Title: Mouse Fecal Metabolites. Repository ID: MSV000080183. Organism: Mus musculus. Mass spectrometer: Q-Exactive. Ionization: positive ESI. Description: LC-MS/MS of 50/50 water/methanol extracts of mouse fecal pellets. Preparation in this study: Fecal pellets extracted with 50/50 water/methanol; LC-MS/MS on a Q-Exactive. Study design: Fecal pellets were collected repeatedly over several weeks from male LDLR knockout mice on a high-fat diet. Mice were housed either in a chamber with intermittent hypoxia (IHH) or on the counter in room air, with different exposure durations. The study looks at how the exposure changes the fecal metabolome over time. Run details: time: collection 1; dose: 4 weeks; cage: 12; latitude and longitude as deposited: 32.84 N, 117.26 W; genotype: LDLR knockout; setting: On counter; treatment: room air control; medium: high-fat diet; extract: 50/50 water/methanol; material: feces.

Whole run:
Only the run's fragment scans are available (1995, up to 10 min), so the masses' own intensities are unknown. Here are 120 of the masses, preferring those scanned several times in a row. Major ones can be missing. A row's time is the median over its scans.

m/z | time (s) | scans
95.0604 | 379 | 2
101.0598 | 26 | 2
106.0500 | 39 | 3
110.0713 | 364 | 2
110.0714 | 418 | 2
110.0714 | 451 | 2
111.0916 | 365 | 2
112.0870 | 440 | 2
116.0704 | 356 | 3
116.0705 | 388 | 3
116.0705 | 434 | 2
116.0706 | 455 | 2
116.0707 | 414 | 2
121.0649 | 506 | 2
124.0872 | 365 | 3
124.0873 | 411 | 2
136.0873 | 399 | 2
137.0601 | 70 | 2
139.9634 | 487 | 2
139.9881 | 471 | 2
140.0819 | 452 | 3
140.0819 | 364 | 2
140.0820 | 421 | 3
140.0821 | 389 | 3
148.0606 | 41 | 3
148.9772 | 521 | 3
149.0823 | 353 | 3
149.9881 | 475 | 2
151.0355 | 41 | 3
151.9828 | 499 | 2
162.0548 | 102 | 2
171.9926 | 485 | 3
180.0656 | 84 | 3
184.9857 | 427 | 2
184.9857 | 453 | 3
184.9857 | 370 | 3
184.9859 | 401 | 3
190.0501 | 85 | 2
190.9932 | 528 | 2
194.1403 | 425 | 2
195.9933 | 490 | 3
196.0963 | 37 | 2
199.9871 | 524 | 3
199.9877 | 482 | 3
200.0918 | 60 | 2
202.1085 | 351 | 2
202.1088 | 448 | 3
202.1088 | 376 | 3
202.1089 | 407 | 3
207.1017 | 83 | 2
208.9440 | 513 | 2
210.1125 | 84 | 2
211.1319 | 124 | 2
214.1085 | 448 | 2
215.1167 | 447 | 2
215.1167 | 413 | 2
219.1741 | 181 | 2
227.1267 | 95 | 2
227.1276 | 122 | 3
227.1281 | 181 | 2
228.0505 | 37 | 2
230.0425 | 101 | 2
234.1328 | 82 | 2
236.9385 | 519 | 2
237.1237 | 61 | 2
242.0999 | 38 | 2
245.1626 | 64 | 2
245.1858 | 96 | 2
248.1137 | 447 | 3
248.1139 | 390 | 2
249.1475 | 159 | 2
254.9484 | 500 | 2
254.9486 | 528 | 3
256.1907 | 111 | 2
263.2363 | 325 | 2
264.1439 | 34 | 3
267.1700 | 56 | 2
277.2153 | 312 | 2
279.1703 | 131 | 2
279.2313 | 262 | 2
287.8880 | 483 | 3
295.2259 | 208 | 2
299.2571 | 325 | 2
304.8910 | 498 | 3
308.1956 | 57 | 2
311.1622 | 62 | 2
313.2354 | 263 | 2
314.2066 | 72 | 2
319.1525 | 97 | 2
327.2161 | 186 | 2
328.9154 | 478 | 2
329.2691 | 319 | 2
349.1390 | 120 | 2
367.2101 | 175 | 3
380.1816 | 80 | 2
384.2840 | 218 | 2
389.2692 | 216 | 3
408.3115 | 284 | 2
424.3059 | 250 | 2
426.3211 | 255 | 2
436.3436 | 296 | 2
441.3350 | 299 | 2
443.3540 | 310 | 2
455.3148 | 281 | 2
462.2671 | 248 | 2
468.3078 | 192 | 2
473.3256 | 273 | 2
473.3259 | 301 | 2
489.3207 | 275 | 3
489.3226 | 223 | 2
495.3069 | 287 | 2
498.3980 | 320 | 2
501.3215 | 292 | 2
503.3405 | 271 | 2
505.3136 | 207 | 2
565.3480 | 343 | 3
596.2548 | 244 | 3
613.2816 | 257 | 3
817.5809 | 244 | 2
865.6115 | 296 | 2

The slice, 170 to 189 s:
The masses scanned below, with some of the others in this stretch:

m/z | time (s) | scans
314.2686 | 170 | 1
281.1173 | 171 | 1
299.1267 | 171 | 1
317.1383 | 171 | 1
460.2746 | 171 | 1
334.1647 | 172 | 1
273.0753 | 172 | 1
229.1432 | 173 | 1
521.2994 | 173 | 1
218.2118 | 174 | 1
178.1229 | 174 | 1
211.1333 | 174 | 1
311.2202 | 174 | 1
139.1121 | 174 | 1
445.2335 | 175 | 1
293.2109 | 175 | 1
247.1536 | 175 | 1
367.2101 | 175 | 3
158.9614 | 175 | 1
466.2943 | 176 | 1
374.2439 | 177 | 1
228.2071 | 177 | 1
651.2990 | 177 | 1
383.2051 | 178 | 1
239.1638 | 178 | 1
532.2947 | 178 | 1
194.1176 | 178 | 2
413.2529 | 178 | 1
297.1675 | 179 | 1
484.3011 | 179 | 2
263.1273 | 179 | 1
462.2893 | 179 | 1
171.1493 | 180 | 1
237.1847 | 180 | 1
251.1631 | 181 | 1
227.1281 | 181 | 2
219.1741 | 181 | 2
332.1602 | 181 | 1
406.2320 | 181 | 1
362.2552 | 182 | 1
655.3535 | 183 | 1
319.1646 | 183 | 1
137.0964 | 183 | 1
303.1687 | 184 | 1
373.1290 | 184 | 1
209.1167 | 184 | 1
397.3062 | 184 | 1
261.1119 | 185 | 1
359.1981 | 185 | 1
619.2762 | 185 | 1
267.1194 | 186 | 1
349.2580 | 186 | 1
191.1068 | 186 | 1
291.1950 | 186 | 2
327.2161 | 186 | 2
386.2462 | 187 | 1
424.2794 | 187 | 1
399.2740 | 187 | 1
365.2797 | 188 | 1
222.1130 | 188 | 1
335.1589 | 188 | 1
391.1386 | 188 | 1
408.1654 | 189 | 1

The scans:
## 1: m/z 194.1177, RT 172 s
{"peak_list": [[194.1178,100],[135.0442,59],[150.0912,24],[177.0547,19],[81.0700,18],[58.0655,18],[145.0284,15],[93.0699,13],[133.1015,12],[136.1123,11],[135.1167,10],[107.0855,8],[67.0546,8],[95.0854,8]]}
The ion is C11H16NO2+. (p = 1.00).
Peak assignments: m/z 58.0655 C3H8N+ loss of C8H8O2 | m/z 67.0546 C5H7+ loss of C6H9NO2 | m/z 81.0700 C6H9+ loss of C5H7NO2 | m/z 93.0699 C7H9+ loss of C4H7NO2 | m/z 95.0854 C7H11+ loss of C4H5NO2 | m/z 107.0855 C8H11+ loss of C3H5NO2 | m/z 133.1015 C10H13+ loss of CH3NO2 | m/z 135.0442 C8H7O2+ loss of C3H9N | m/z 135.1167 C10H15+ loss of CHNO2 | m/z 136.1123 C9H14N+ loss of C2H2O2 | m/z 150.0912 C9H12NO+ loss of C2H4O | m/z 194.1178 C11H16NO2+ (precursor)

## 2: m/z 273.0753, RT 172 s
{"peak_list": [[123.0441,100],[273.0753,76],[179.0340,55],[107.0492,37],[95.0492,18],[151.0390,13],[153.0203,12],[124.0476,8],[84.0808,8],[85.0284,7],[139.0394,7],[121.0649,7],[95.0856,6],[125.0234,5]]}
Tentatively BIDD:ER0071, O=C1c2c(O)cc(O)cc2OCC1c1ccc(O)cc1 or a related isomer (C15H12O5, [M+H]+). (p = 0.51).
Peak assignments: m/z 85.0284 C4H5O2+ loss of C11H8O3 | m/z 95.0492 C6H7O+ loss of C9H6O4 | m/z 107.0492 C7H7O+ loss of C8H6O4 | m/z 121.0649 C8H9O+ loss of C7H4O4 | m/z 123.0441 C7H7O2+ loss of C8H6O3 | m/z 125.0234 C6H5O3+ loss of C9H8O2 | m/z 139.0394 C7H7O3+ loss of C8H6O2 | m/z 151.0390 C8H7O3+ loss of C7H6O2 | m/z 179.0340 C9H7O4+ loss of C6H6O | m/z 273.0753 C15H13O5+ (precursor)
Candidates for C15H12O5 [M+H]+, with the chance of each: 27% BIDD:ER0071, O=C1c2c(O)cc(O)cc2OCC1c1ccc(O)cc1 | 23% 6-Hydroxydihydrodaidzein, O=C1c2cc(O)c(O)cc2OCC1c1ccc(O)cc1 | 7% 7,8-dihydroxy-3-(4-hydroxyphenyl)-3,4-dihydrochromen-2-one, O=C1Oc2c(ccc(O)c2O)CC1c1ccc(O)cc1 | 5% 8-Hydroxydihydrodaidzein, O=C1c2ccc(O)c(O)c2OCC1c1ccc(O)cc1 | 38% something else

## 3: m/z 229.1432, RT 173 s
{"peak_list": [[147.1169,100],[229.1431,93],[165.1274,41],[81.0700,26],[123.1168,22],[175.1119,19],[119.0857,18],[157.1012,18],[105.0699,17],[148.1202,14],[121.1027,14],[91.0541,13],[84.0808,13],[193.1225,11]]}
Mass differences fit 2 H2O to 193.1225, 3 H2O to 175.1119, CH2O2 + H2O to 165.1274. By mass alone: 123.1168 C9H15+, 84.0808 C5H10N+, 81.0700 C6H9+. No formula scored well. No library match.

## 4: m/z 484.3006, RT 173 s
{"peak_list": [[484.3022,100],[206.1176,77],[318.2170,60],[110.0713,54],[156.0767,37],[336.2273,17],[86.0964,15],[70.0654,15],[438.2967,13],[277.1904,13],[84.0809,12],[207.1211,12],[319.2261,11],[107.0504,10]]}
Mass differences fit CH2O2 to 438.2967. By mass alone: 107.0504 C7H7O+, 86.0964 C5H12N+, 84.0809 C5H10N+, 70.0654 C4H8N+. Tentative formulas, best first: C24H42N3O7+ 0.34. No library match.

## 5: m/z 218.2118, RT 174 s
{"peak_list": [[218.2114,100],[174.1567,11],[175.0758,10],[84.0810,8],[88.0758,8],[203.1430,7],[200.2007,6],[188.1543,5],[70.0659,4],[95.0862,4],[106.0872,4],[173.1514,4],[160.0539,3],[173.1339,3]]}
The ion is C12H28NO2+.

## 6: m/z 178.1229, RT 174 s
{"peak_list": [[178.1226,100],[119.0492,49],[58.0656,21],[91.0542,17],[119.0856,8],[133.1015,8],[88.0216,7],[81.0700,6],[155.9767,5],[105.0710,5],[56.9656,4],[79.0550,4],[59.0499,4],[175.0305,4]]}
The ion is C11H16NO+. (p = 1.00).
Peak assignments: m/z 58.0656 C3H8N+ loss of C8H8O | m/z 59.0499 C3H7O+ loss of C8H9N | m/z 79.0550 C6H7+ loss of C5H9NO | m/z 81.0700 C6H9+ loss of C5H7NO | m/z 91.0542 C7H7+ loss of C4H9NO | m/z 105.0710 C8H9+ loss of C3H7NO | m/z 119.0492 C8H7O+ loss of C3H9N | m/z 119.0856 C9H11+ loss of C2H5NO | m/z 133.1015 C10H13+ loss of CH3NO | m/z 178.1226 C11H16NO+ (precursor)
Candidates for C11H16NO [M]+, with the chance of each: 16% (2-formylphenyl)methyl-trimethylazanium, C[N+](C)(C)Cc1ccccc1C=O | 9% trimethyl(phenacyl)azanium, C[N+](C)(C)CC(=O)c1ccccc1 | 6% (3-formylphenyl)methyl-trimethylazanium, C[N+](C)(C)Cc1cccc(C=O)c1 | 69% something else

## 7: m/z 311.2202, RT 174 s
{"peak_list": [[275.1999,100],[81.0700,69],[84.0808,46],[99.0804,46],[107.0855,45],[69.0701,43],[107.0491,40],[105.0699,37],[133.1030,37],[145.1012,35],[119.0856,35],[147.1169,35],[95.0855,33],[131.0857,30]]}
Mass differences fit 2 H2O to 275.1999. By mass alone: 147.1169 C11H15+, 119.0856 C9H11+, 107.0855 C8H11+, 105.0699 C8H9+, 95.0855 C7H11+, 84.0808 C5H10N+, 81.0700 C6H9+, 69.0701 C5H9+. No formula scored well. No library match.

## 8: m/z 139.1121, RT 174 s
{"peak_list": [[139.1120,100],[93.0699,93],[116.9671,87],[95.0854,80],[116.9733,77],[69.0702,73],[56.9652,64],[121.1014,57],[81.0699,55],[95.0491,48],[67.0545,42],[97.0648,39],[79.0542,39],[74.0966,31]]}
Ion C9H15O+, likely [M+H]+ of C9H14O; structure open. (p = 0.73).
Peak assignments: m/z 67.0545 C5H7+ loss of C4H8O | m/z 69.0702 C5H9+ loss of C4H6O | m/z 79.0542 C6H7+ loss of C3H8O | m/z 81.0699 C6H9+ loss of C3H6O | m/z 93.0699 C7H9+ loss of C2H6O | m/z 95.0491 C6H7O+ loss of C3H8 | m/z 95.0854 C7H11+ loss of C2H4O | m/z 97.0648 C6H9O+ loss of C3H6 | m/z 121.1014 C9H13+ loss of H2O | m/z 139.1120 C9H15O+ (precursor)
Candidates for C9H14O [M+H]+, with the chance of each: 6% Trans,cis-2,6-Nonadienal, CCC=CCCC=CC=O | 4% 2-prop-2-enylcyclohexan-1-one, C=CCC1CCCCC1=O | 90% something else

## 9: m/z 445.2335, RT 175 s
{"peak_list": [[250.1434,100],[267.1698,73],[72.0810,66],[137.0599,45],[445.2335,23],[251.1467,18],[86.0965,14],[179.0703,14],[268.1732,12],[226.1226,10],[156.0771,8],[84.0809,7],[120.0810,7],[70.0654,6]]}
[M+H]+ of C24H32N2O6; best candidate, uncertain: JBIR-94, COc1cc(CCC(=O)NCCCCNC(=O)CCc2ccc(O)c(OC)c2)ccc1O. (p = 0.67).
Peak assignments: m/z 70.0654 C4H8N+ | m/z 72.0810 C4H10N+ | m/z 84.0809 C5H10N+ | m/z 86.0965 C5H12N+ | m/z 120.0810 C8H10N+ | m/z 137.0599 C8H9O2+ | m/z 179.0703 C10H11O3+ | m/z 226.1226 C15H16NO+ | m/z 250.1434 C14H20NO3+ loss of C10H13NO3 | m/z 267.1698 C14H23N2O3+ loss of C10H10O3 | m/z 445.2335 C24H33N2O6+ (precursor)
Candidates for C24H32N2O6 [M+H]+, with the chance of each: 67% JBIR-94, COc1cc(CCC(=O)NCCCCNC(=O)CCc2ccc(O)c(OC)c2)ccc1O | 33% something else

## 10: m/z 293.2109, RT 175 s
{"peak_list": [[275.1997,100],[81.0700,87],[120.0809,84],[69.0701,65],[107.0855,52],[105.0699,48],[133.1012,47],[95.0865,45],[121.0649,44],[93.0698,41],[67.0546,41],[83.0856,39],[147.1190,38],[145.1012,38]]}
Mass differences fit H2O to 275.1997. By mass alone: 145.1012 C11H13+, 133.1012 C10H13+, 107.0855 C8H11+, 105.0699 C8H9+, 95.0865 C7H11+, 93.0698 C7H9+, 83.0856 C6H11+, 81.0700 C6H9+, 69.0701 C5H9+, 67.0546 C5H7+. No formula scored well. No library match.

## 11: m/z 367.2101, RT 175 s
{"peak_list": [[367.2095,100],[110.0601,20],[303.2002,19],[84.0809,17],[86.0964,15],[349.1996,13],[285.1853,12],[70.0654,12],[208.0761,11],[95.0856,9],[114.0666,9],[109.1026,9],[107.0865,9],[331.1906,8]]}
Mass differences fit H2O to 349.1996, 2 H2O to 331.1906. By mass alone: 109.1026 C8H13+, 107.0865 C8H11+, 95.0856 C7H11+, 86.0964 C5H12N+, 84.0809 C5H10N+, 70.0654 C4H8N+. No formula scored well. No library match.

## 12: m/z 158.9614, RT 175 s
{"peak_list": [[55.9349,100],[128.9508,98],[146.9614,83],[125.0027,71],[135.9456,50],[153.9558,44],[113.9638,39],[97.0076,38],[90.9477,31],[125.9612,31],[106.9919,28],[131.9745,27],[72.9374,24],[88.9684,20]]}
Reads as salt cluster ion. (p = 0.80)

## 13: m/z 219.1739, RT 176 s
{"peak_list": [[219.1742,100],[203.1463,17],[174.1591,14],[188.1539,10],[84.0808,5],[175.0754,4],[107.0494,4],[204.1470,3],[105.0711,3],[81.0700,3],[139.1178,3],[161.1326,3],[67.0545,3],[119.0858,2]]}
By mass alone: 161.1326 C12H17+, 119.0858 C9H11+, 105.0711 C8H9+, 81.0700 C6H9+, 67.0545 C5H7+. No formula scored well. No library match.

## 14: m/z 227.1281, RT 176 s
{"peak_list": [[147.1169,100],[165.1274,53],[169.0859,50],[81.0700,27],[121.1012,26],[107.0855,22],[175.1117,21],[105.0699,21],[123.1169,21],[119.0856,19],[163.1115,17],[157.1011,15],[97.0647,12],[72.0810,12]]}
Ion C12H19O4+, likely [M+H]+ of C12H18O4; structure open. (p = 0.81).
Peak assignments: m/z 81.0700 C6H9+ loss of C6H10O4 | m/z 97.0647 C6H9O+ loss of C6H10O3 | m/z 105.0699 C8H9+ loss of C4H10O4 | m/z 107.0855 C8H11+ loss of C4H8O4 | m/z 119.0856 C9H11+ loss of C3H8O4 | m/z 121.1012 C9H13+ loss of C3H6O4 | m/z 123.1169 C9H15+ loss of C3H4O4 | m/z 147.1169 C11H15+ loss of CH4O4 | m/z 163.1115 C11H15O+ loss of CH2O2 + H2O | m/z 165.1274 C11H17O+ loss of CH2O3 | m/z 169.0859 C9H13O3+ loss of C3H6O
Candidates for C12H18O4 [M+H]+, with the chance of each: 9% O=C1CC=CCCCCCCCC(=O)OO1 (in silico) | 3% 5-[4-(5-oxooxolan-2-yl)butyl]oxolan-2-one, O=C1CCC(CCCCC2CCC(=O)O2)O1 | 88% something else

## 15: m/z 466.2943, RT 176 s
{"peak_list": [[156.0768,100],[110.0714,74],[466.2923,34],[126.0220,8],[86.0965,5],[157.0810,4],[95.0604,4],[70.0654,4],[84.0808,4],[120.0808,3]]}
Best ion formula, uncertain: C24H40N3O6+. (p = 0.64).
Peak assignments: m/z 70.0654 C4H8N+ | m/z 86.0965 C5H12N+ | m/z 95.0604 C5H7N2+ | m/z 110.0714 C5H8N3+ | m/z 156.0768 C6H10N3O2+ | m/z 466.2923 C24H40N3O6+ (precursor)

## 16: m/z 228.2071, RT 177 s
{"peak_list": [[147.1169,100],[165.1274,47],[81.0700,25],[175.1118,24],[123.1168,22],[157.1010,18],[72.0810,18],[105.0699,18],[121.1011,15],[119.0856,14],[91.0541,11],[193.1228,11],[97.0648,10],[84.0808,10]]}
Best ion formula, uncertain: C12H26N3O+. The call may need more than this one scan.

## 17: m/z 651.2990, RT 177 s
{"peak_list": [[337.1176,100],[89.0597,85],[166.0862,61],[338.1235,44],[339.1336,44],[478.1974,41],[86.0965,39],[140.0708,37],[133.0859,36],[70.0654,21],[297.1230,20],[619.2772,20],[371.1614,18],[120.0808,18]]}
Ion C34H43N4O9+, likely [M+H]+ of C34H42N4O9; structure open. (p = 0.84).
Peak assignments: m/z 70.0654 C4H8N+ | m/z 86.0965 C5H12N+ | m/z 120.0808 C8H10N+ | m/z 140.0708 C7H10NO2+ | m/z 166.0862 C9H12NO2+ | m/z 297.1230 C17H17N2O3+ | m/z 337.1176 C19H17N2O4+ | m/z 339.1336 C19H19N2O4+ | m/z 478.1974 C26H28N3O6+ loss of C8H15NO3 | m/z 619.2772 C33H39N4O8+ loss of CH4O

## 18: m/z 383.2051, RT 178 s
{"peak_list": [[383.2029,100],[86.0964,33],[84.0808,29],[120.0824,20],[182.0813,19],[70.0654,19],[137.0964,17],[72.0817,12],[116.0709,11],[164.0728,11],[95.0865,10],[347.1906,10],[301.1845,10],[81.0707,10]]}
By mass alone: 116.0709 C5H10NO2+, 95.0865 C7H11+, 86.0964 C5H12N+, 84.0808 C5H10N+, 81.0707 C6H9+, 72.0817 C4H10N+, 70.0654 C4H8N+. No formula scored well. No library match.

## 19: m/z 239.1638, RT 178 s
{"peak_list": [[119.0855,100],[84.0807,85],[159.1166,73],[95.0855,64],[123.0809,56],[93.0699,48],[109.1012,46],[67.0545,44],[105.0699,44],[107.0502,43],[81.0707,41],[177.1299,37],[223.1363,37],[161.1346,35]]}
By mass alone: 119.0855 C9H11+, 109.1012 C8H13+, 107.0502 C7H7O+, 105.0699 C8H9+, 95.0855 C7H11+, 93.0699 C7H9+, 81.0707 C6H9+, 67.0545 C5H7+. No formula scored well. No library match.

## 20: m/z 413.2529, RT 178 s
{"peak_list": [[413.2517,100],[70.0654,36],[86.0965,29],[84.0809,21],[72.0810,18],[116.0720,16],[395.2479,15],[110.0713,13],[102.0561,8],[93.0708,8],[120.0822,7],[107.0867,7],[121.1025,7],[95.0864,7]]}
By mass alone: 121.1025 C9H13+, 107.0867 C8H11+, 102.0561 C4H8NO2+, 95.0864 C7H11+, 93.0708 C7H9+, 86.0965 C5H12N+, 84.0809 C5H10N+, 72.0810 C4H10N+, 70.0654 C4H8N+. No formula scored well. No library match.

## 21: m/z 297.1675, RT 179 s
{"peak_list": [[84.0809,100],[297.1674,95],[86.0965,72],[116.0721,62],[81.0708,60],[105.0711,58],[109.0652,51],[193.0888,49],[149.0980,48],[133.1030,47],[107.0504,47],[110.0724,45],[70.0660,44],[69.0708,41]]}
By mass alone: 105.0711 C8H9+, 86.0965 C5H12N+, 84.0809 C5H10N+, 81.0708 C6H9+, 70.0660 C4H8N+, 69.0708 C5H9+. No formula scored well. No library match.

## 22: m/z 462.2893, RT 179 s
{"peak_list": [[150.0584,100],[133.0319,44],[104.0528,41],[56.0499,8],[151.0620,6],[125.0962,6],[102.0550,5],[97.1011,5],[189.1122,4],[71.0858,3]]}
Best ion formula, uncertain: C23H44NO6S+. (p = 0.72).
Peak assignments: m/z 56.0499 C3H6N+ | m/z 97.1011 C7H13+ | m/z 102.0550 C4H8NO2+ | m/z 104.0528 C4H10NS+ | m/z 125.0962 C8H13O+ | m/z 133.0319 C5H9O2S+ | m/z 150.0584 C5H12NO2S+ | m/z 189.1122 C9H17O4+

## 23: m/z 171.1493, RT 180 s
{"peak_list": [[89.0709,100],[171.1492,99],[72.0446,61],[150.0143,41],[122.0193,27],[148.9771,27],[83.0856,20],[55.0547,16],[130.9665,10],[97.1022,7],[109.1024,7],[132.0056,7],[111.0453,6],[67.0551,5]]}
[M+H]+ of C9H18N2O; best candidate, uncertain: 3-Cyclohexyl-1,1-dimethylurea, CN(C)C(=O)NC1CCCCC1. (p = 0.62).
Peak assignments: m/z 55.0547 C4H7+ loss of C5H12N2O | m/z 67.0551 C5H7+ loss of C4H12N2O | m/z 72.0446 C3H6NO+ loss of C6H13N | m/z 83.0856 C6H11+ loss of C3H8N2O | m/z 89.0709 C3H9N2O+ loss of C6H10 | m/z 97.1022 C7H13+ loss of C2H6N2O | m/z 109.1024 C8H13+ loss of CH6N2O | m/z 171.1492 C9H19N2O+ (precursor)
Candidates for C9H18N2O [M+H]+, with the chance of each: 62% 3-Cyclohexyl-1,1-dimethylurea, CN(C)C(=O)NC1CCCCC1 | 38% something else

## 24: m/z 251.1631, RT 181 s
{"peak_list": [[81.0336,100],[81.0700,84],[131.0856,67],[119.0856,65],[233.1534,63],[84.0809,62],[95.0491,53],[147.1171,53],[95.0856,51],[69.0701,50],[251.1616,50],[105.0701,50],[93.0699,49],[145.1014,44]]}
Mass differences fit H2O to 233.1534. By mass alone: 147.1171 C11H15+, 145.1014 C11H13+, 131.0856 C10H11+, 119.0856 C9H11+, 105.0701 C8H9+, 95.0856 C7H11+, 93.0699 C7H9+, 84.0809 C5H10N+, 81.0700 C6H9+, 69.0701 C5H9+. No formula scored well. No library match.

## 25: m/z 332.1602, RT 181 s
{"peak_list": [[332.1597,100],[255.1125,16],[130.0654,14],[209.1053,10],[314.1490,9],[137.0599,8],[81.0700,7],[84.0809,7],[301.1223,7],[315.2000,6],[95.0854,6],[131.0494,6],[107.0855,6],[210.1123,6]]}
Ion C17H22N3O4+, likely [M+H]+ of C17H21N3O4; structure open. This scan alone may not settle the call. (p = 0.77).
Peak assignments: m/z 81.0700 C6H9+ | m/z 84.0809 C5H10N+ | m/z 95.0854 C7H11+ | m/z 107.0855 C8H11+ | m/z 130.0654 C9H8N+ | m/z 131.0494 C9H7O+ | m/z 137.0599 C8H9O2+ loss of C9H13N3O2 | m/z 210.1123 C11H16NO3+ loss of C6H6N2O | m/z 255.1125 C15H15N2O2+ loss of C2H7NO2 | m/z 314.1490 C17H20N3O3+ loss of H2O | m/z 332.1597 C17H22N3O4+ (precursor)
Candidates for C17H18N2O4 [M+NH4]+, with the chance of each: 15% DMCM, CCc1c(C(=O)OC)ncc2[nH]c3cc(OC)c(OC)cc3c12 | 85% something else

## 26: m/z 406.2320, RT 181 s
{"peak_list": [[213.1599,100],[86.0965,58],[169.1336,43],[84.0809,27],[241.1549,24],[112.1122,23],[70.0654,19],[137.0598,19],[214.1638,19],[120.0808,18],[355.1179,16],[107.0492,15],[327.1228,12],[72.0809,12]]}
Ion C21H32N3O5+, likely [M+H]+ of C21H31N3O5; structure open. (p = 0.75).
Peak assignments: m/z 70.0654 C4H8N+ | m/z 72.0809 C4H10N+ | m/z 84.0809 C5H10N+ | m/z 86.0965 C5H12N+ | m/z 107.0492 C7H7O+ | m/z 112.1122 C7H14N+ | m/z 120.0808 C8H10N+ | m/z 137.0598 C8H9O2+ | m/z 169.1336 C9H17N2O+ | m/z 213.1599 C11H21N2O2+ loss of C10H11NO3 | m/z 241.1549 C12H21N2O3+ loss of C9H11NO2

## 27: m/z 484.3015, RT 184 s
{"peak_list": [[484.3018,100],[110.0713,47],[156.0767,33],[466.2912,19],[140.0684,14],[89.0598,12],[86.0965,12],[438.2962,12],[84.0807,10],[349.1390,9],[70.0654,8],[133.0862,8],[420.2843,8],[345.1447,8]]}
Ion C24H42N3O7+, likely [M+H]+ of C24H41N3O7; structure open. This scan alone may not settle the call. (p = 0.74).
Peak assignments: m/z 70.0654 C4H8N+ | m/z 84.0807 C5H10N+ | m/z 86.0965 C5H12N+ | m/z 110.0713 C5H8N3+ | m/z 156.0767 C6H10N3O2+ | m/z 420.2843 C23H38N3O4+ loss of CH2O2 + H2O | m/z 438.2962 C23H40N3O5+ loss of CH2O2 | m/z 466.2912 C24H40N3O6+ loss of H2O | m/z 484.3018 C24H42N3O7+ (precursor)

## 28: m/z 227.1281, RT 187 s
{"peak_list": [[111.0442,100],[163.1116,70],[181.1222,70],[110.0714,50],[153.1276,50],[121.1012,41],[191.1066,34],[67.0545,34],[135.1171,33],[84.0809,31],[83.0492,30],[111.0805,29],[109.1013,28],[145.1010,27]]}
Mass differences fit 2 H2O to 191.1066, CH2O2 to 181.1222, CH2O2 + H2O to 163.1116, C2H2O3 to 153.1276. By mass alone: 135.1171 C10H15+, 121.1012 C9H13+, 109.1013 C8H13+, 84.0809 C5H10N+, 67.0545 C5H7+. No formula scored well. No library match.

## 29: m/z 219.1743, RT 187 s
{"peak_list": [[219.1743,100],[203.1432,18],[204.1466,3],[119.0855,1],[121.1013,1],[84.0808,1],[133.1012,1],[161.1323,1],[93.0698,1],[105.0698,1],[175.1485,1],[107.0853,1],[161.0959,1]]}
The ion is C15H23O+. (p = 1.00).
Peak assignments: m/z 93.0698 C7H9+ loss of C8H14O | m/z 105.0698 C8H9+ loss of C7H14O | m/z 119.0855 C9H11+ loss of C6H12O | m/z 121.1013 C9H13+ loss of C6H10O | m/z 133.1012 C10H13+ loss of C5H10O | m/z 161.1323 C12H17+ loss of C3H6O | m/z 203.1432 C14H19O+ loss of CH4 | m/z 219.1743 C15H23O+ (precursor)

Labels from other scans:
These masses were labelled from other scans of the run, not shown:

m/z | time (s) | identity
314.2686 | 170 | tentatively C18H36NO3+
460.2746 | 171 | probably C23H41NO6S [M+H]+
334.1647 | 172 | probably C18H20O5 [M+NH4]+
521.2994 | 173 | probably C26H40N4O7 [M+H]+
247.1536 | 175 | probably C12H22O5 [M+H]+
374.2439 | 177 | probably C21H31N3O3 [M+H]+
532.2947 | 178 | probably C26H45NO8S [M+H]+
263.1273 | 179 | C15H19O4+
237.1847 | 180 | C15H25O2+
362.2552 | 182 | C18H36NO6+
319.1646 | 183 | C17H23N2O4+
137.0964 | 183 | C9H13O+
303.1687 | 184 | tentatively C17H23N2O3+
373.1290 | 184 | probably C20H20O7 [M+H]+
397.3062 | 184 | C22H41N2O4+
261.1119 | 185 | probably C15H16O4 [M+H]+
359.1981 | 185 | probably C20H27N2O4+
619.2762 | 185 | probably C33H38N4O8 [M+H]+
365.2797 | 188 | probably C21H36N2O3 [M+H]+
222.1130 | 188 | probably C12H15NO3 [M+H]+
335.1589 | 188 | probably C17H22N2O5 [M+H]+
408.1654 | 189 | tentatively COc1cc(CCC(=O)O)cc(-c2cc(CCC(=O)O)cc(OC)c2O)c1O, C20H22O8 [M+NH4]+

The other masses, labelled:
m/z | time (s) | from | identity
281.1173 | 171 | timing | probably [M+H-2H2O]+ of the molecule that gives 334.1647 (C18H20O5)
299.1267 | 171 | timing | probably [M+H-H2O]+ of the molecule that gives 334.1647 (C18H20O5)
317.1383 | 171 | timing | probably [M+H]+ of the molecule that gives 334.1647 (C18H20O5)
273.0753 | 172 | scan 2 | tentatively BIDD:ER0071 or an isomer, C15H12O5 [M+H]+
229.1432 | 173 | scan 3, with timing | probably [M+H-H2O]+ of the molecule that gives 247.1536 (C12H22O5)
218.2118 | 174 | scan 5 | probably C12H28NO2+
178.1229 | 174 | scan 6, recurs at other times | C11H16NO+ (perhaps background, or a peak's tail)
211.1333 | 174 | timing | probably [M+H-2H2O]+ of the molecule that gives 247.1536 (C12H22O5)
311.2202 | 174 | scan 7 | unknown
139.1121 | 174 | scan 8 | probably C9H14O [M+H]+
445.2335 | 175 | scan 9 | tentatively JBIR-94, C24H32N2O6 [M+H]+
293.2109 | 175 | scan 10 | unknown
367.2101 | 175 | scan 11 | unknown
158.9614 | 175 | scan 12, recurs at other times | probably a salt cluster ion (perhaps background, or a peak's tail)
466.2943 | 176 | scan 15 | tentatively C24H40N3O6+
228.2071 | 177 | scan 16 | tentatively C12H26N3O+
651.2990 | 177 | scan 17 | probably C34H42N4O9 [M+H]+
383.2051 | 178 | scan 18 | unknown
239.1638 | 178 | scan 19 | unknown
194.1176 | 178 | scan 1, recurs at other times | C11H16NO2+ (perhaps background, or a peak's tail)
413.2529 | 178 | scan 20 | unknown
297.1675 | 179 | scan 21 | unknown
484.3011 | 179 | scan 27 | probably C24H41N3O7 [M+H]+
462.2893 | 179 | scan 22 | tentatively C23H44NO6S+
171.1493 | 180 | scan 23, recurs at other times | tentatively 3-Cyclohexyl-1,1-dimethylurea, C9H18N2O [M+H]+ (perhaps background, or a peak's tail)
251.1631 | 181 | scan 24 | unknown
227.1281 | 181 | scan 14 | probably C12H18O4 [M+H]+
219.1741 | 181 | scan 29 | C15H23O+
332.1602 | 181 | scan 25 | probably C17H21N3O4 [M+H]+
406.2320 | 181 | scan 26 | probably C21H31N3O5 [M+H]+
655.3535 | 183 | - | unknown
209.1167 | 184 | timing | probably [M+H-H2O]+ of the molecule that gives 227.1281 (C12H18O4)
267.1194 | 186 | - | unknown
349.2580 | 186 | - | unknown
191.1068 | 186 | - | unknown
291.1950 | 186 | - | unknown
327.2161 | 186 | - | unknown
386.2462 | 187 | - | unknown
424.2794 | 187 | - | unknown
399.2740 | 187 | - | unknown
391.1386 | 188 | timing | probably [M+H]+ of the molecule that gives 408.1654 (C20H22O8)

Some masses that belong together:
- At 172 s, 4 masses probably come from one molecule, C18H20O5: 334.1647 [M+NH4]+, 317.1383 [M+H]+, 299.1267 [M+H-H2O]+ and 281.1173 [M+H-2H2O]+.
- At 175 s, 3 masses probably come from one molecule, C12H22O5: 247.1536 [M+H]+, 229.1432 [M+H-H2O]+ and 211.1333 [M+H-2H2O]+.
- At 181 s, 2 masses probably come from one molecule, C12H18O4: 227.1281 [M+H]+ and 209.1167 [M+H-H2O]+.
- At 189 s, 2 masses probably come from one molecule, tentatively COc1cc(CCC(=O)O)cc(-c2cc(CCC(=O)O)cc(OC)c2O)c1O (C20H22O8): 408.1654 [M+NH4]+ and 391.1386 [M+H]+.